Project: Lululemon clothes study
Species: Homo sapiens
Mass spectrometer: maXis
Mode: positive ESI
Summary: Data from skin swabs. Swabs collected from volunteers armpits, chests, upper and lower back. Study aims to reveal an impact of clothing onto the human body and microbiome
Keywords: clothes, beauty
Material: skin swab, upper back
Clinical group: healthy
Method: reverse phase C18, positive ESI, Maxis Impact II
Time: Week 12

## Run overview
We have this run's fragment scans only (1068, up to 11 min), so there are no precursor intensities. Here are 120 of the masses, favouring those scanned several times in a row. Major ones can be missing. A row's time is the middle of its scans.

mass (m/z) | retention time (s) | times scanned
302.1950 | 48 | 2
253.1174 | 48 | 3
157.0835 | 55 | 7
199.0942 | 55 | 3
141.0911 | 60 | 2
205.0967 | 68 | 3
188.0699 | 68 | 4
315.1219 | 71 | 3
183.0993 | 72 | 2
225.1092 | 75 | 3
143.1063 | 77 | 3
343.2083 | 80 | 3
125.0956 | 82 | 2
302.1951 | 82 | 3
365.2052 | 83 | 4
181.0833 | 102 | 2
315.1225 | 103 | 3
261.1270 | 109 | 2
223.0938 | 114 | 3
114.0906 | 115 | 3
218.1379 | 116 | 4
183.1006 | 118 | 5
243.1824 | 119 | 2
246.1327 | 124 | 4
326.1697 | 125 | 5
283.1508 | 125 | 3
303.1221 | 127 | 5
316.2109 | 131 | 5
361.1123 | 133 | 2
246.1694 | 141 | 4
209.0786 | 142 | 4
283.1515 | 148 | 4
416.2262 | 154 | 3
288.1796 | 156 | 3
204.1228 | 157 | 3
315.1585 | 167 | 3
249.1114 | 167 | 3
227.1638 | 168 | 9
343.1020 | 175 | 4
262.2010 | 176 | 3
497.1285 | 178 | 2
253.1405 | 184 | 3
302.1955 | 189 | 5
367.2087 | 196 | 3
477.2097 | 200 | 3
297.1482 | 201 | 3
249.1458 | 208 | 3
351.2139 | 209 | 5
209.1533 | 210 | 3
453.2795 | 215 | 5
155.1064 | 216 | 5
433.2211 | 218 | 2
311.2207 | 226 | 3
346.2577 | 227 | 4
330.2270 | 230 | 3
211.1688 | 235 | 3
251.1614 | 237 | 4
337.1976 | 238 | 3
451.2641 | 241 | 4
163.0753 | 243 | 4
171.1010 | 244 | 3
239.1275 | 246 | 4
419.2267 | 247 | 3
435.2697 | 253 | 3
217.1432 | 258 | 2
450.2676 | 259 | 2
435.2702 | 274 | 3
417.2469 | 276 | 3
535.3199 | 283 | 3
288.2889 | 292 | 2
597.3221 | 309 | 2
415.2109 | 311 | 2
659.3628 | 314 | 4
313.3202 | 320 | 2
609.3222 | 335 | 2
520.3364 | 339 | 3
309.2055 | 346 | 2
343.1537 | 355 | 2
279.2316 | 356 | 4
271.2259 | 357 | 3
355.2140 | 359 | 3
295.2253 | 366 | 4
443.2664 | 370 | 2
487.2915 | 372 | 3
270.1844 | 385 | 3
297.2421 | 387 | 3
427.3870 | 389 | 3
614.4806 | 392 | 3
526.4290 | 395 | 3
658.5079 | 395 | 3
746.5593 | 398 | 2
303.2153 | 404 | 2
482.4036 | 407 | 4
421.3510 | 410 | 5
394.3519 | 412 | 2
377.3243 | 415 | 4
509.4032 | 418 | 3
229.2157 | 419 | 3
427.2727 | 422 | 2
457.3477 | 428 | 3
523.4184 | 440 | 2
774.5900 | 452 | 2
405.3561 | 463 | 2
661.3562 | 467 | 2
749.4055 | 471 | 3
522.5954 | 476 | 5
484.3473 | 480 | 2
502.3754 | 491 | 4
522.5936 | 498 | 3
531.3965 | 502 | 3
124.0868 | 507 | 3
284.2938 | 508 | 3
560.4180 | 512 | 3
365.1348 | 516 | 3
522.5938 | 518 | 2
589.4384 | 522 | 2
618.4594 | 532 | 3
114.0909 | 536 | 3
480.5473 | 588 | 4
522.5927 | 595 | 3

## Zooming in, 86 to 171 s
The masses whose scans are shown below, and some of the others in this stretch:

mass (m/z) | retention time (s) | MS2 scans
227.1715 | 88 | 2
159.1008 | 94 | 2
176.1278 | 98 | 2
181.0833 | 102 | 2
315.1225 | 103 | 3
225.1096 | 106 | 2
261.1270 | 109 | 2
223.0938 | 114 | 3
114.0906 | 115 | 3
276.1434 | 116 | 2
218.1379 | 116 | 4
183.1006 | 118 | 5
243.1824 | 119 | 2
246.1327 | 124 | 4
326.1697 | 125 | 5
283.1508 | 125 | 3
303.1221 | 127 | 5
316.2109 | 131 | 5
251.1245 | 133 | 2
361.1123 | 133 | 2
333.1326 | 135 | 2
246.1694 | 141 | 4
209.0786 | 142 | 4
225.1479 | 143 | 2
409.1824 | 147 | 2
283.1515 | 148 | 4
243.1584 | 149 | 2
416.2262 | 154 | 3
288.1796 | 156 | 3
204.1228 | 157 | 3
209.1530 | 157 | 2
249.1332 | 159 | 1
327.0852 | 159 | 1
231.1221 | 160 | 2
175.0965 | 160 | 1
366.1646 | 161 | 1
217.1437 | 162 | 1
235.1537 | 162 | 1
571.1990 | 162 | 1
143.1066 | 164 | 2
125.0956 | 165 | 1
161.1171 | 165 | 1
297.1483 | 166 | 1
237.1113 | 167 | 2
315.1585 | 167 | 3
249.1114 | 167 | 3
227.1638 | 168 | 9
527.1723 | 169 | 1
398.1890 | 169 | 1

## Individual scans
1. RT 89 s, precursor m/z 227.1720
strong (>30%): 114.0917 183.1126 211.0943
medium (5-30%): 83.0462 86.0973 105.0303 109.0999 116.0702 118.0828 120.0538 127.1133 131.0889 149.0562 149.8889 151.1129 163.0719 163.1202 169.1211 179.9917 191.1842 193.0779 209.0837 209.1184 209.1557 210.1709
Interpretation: The ion at 114.0917 would be the monomer if this is a proton-bound dimer. Fragments with one fitting formula: 86.0973 C5H12N+.

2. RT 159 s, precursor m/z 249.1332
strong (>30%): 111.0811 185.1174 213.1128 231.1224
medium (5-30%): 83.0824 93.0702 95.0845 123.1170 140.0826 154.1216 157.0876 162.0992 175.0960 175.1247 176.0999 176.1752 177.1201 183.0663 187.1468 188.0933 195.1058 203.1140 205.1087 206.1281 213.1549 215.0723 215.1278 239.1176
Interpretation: Tentatively the lipid MG 8:1;O2 (C11H20O6, [M+H]+). This scan alone may not settle the call.
Assigned peaks: 93.0702 = C7H9+; 95.0845 = C7H11+; 111.0811 = C7H11O+; 123.1170 = C9H15+; 157.0876 = C8H13O3+; 175.0960 = C8H15O4+; 183.0663 = C9H11O4+; 185.1174 = C10H17O3+; 205.1087 = C9H17O5+; 213.1128 = C11H17O4+; 231.1224 = C11H19O5+

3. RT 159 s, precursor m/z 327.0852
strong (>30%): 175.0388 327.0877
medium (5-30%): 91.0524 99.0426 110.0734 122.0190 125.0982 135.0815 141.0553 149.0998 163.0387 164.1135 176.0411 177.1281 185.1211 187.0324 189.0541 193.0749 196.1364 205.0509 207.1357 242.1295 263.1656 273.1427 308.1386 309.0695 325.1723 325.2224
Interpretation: Ion formula probably C18H15O6+. This scan alone may not settle the call.

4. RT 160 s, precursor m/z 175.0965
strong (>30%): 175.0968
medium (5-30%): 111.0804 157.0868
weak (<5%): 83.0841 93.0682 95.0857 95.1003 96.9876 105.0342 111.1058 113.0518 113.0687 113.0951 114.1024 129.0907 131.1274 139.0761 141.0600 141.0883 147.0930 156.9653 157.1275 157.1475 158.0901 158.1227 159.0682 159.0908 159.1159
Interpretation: [M+H]+ of C8H14O4; best candidate, uncertain: Suberic acid, O=C(O)CCCCCCC(=O)O.
Ranked candidates for C8H14O4 [M+H]+: 56% Suberic acid, O=C(O)CCCCCCC(=O)O; 44% something else
Assigned peaks: 83.0841 = C6H11+; 93.0682 = C7H9+; 95.0857 = C7H11+; 105.0342 = C7H5O+; 111.0804 = C7H11O+; 113.0951 = C7H13O+; 129.0907 = C7H13O2+; 139.0761 = C8H11O2+; 157.0868 = C8H13O3+; 175.0968 = precursor

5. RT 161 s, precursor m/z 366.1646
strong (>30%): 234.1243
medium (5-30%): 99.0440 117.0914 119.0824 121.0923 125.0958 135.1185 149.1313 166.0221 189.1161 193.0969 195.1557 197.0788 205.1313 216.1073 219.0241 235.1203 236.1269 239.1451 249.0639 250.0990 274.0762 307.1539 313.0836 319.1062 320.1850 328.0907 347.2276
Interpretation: Precursor loses C5H8O4 to 234.1243. Fragments with one fitting formula: 135.1185 C10H15+.

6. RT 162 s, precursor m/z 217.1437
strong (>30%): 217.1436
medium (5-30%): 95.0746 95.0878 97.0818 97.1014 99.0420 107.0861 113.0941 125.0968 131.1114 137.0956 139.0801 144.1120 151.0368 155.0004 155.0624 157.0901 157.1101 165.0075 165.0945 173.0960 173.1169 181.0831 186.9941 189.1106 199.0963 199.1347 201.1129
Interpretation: Ion formula C11H21O4+; adduct and structure open. Another ion of the same compound would help confirm this. Some main peaks are unassigned, so the spectrum may be mixed.

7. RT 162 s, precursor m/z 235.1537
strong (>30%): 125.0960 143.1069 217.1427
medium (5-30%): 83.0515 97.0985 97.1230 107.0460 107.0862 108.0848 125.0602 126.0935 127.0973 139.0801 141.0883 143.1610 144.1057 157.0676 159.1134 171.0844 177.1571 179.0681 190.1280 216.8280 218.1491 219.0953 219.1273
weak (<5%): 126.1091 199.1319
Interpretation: Likely formula C11H22O5 ([M+H]+, ion C11H23O5+). This scan alone may not settle the call.
Assigned peaks: 107.0862 = C8H11+; 125.0602 = C7H9O2+; 125.0960 = C8H13O+; 143.1069 = C8H15O2+; 199.1319 = C11H19O3+; 217.1427 = C11H21O4+

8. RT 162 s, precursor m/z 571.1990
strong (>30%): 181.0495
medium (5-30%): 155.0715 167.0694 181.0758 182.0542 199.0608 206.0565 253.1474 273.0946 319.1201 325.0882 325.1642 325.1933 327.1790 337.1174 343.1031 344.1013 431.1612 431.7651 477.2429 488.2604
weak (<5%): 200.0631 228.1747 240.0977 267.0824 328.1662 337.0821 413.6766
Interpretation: Ranked ion formulas (unconfirmed): C21H35N2O16+, score 0.18.

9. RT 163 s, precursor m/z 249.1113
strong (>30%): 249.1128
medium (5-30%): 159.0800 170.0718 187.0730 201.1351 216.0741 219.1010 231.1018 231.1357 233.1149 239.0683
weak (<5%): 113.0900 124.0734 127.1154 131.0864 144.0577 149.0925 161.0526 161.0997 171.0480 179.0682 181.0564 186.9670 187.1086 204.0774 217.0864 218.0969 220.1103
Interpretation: Ion formula probably C14H17O4+.

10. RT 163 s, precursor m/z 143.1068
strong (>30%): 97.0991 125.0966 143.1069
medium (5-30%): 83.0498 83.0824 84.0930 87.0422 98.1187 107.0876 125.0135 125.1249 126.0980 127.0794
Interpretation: Ion formula C8H15O2+; adduct and structure open. This scan alone may not settle the call.

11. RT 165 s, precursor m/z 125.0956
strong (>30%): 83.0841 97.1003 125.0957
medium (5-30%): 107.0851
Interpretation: Likely formula C8H12O ([M+H]+, ion C8H13O+). Likely class: Organooxygen compounds.
Ranked candidates for C8H12O [M+H]+: 9% 3-ethenylhex-5-en-2-one, C=CCC(C=C)C(C)=O; 5% 6-methylhepta-4,6-dien-2-one, C=C(C)C=CCC(C)=O; 4% 1-(2,2-dimethyl-3-methylidenecyclopropyl)ethanone, C=C1C(C(C)=O)C1(C)C; 82% something else
Assigned peaks: 83.0841 = C6H11+; 97.1003 = C7H13+; 107.0851 = C8H11+; 125.0957 = precursor

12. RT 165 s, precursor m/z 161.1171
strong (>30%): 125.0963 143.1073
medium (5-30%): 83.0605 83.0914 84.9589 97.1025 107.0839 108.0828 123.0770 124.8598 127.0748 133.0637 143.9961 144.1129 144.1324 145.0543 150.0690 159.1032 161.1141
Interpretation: Likely formula C8H16O3 ([M+H]+, ion C8H17O3+).
Assigned peaks: 97.1025 = C7H13+; 107.0839 = C8H11+; 125.0963 = C8H13O+; 127.0748 = C7H11O2+; 143.1073 = C8H15O2+

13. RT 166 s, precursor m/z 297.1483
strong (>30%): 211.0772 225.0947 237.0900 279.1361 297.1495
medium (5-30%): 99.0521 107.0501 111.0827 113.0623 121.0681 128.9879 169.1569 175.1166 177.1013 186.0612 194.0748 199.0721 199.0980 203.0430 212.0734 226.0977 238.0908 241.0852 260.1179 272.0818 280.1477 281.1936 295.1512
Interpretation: Ion formula probably C19H21O3+.

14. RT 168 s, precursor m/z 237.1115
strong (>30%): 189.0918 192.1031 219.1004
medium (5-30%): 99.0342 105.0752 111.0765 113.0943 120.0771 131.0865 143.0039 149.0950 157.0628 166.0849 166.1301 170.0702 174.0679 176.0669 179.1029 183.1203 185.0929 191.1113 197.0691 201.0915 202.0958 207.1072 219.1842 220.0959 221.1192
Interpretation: Ion formula probably C13H17O4+.

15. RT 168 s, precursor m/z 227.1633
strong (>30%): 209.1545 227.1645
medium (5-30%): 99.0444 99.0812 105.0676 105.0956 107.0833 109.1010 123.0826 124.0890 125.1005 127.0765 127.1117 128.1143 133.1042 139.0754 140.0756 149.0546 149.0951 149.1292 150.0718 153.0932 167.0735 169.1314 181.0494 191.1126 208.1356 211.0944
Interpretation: Ion formula probably C13H23O3+.
Assigned peaks: 99.0444 = C5H7O2+; 99.0812 = C6H11O+; 109.1010 = C8H13+; 127.0765 = C7H11O2+; 127.1117 = C8H15O+; 139.0754 = C8H11O2+; 149.0951 = C10H13O+; 209.1545 = C13H21O2+; 227.1645 = precursor

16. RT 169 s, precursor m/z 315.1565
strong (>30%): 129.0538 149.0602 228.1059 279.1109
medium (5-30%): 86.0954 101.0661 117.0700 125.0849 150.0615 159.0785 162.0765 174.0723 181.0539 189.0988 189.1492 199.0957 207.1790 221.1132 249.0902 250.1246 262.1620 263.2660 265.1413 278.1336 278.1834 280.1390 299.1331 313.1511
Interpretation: Fragments with one fitting formula: 86.0954 C5H12N+.

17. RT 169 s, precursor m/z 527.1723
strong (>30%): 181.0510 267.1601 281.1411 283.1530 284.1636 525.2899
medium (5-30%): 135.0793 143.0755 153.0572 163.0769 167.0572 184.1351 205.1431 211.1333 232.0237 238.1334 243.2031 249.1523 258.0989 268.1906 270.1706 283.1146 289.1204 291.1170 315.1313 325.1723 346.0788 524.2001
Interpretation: Ion formula probably C24H31O13+. This scan alone may not settle the call.
Assigned peaks: 135.0793 = C9H11O+; 163.0769 = C10H11O2+; 181.0510 = C9H9O4+; 205.1431 = C10H21O4+; 211.1333 = C12H19O3+; 267.1601 = C15H23O4+; 281.1411 = C15H21O5+; 283.1530 = C15H23O5+; 289.1204 = C20H17O2+; 315.1313 = C11H23O10+

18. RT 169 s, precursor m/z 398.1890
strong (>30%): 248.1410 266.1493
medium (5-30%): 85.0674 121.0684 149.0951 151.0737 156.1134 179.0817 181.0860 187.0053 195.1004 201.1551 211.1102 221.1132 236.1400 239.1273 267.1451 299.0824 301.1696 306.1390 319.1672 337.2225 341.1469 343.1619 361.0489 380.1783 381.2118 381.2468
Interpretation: Precursor loses H2O to 380.1783, C5H8O4 to 266.1493, C6H10O5 to 236.1400.

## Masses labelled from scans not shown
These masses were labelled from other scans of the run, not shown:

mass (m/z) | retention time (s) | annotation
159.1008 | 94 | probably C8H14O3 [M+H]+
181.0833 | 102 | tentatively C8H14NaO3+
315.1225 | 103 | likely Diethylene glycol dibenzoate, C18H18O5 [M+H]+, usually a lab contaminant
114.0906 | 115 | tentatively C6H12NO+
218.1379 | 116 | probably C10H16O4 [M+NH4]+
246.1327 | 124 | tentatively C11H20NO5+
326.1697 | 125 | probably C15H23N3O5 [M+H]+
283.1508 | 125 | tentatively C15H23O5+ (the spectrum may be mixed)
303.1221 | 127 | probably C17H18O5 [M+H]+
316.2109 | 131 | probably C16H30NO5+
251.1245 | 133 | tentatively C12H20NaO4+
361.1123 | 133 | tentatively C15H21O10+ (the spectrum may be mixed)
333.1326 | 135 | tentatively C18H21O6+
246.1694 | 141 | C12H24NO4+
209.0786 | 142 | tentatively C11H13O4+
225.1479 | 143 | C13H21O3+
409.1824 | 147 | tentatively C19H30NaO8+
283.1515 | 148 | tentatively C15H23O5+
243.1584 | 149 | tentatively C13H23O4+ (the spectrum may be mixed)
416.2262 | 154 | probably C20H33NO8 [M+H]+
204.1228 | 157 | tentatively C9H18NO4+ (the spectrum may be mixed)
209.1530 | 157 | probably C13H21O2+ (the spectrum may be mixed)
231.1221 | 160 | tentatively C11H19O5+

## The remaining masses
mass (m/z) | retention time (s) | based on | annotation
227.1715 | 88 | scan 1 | unknown
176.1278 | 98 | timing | probably [M+NH4]+ of the molecule that gives 159.1008 (C8H14O3)
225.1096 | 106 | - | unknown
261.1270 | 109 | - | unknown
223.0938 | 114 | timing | probably [M+Na]+ of the molecule that gives 218.1379 (C10H16O4)
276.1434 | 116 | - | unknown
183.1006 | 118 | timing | probably [M+H-H2O]+ of the molecule that gives 218.1379 (C10H16O4)
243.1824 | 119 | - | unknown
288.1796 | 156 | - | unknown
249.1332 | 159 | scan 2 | tentatively MG 8:1;O2, C11H20O6 [M+H]+
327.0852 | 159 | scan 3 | tentatively C18H15O6+
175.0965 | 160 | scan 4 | tentatively Suberic acid, C8H14O4 [M+H]+
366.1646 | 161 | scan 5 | unknown
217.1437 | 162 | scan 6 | probably C11H21O4+ (the spectrum may be mixed)
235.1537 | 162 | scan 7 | probably C11H22O5 [M+H]+
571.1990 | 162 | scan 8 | unknown
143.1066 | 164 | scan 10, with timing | probably [M+H-H2O]+ of the molecule that gives 161.1171 (C8H16O3)
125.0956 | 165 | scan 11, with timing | probably [M+H-2H2O]+ of the molecule that gives 161.1171 (C8H16O3)
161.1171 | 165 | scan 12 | probably C8H16O3 [M+H]+
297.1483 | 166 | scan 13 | tentatively C19H21O3+
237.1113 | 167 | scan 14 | tentatively C13H17O4+
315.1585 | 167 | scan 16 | unknown
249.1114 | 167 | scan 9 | tentatively C14H17O4+
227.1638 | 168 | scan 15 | tentatively C13H23O3+
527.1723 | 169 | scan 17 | tentatively C24H31O13+
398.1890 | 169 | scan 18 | unknown

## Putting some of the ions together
- At 94 s, 2 masses probably come from one molecule, C8H14O3: 159.1008 [M+H]+ and 176.1278 [M+NH4]+.
- At 116 s, 3 masses probably come from one molecule, C10H16O4: 218.1379 [M+NH4]+, 223.0938 [M+Na]+ and 183.1006 [M+H-H2O]+.
- At 165 s, 3 masses probably come from one molecule, C8H16O3: 161.1171 [M+H]+, 143.1066 [M+H-H2O]+ and 125.0956 [M+H-2H2O]+.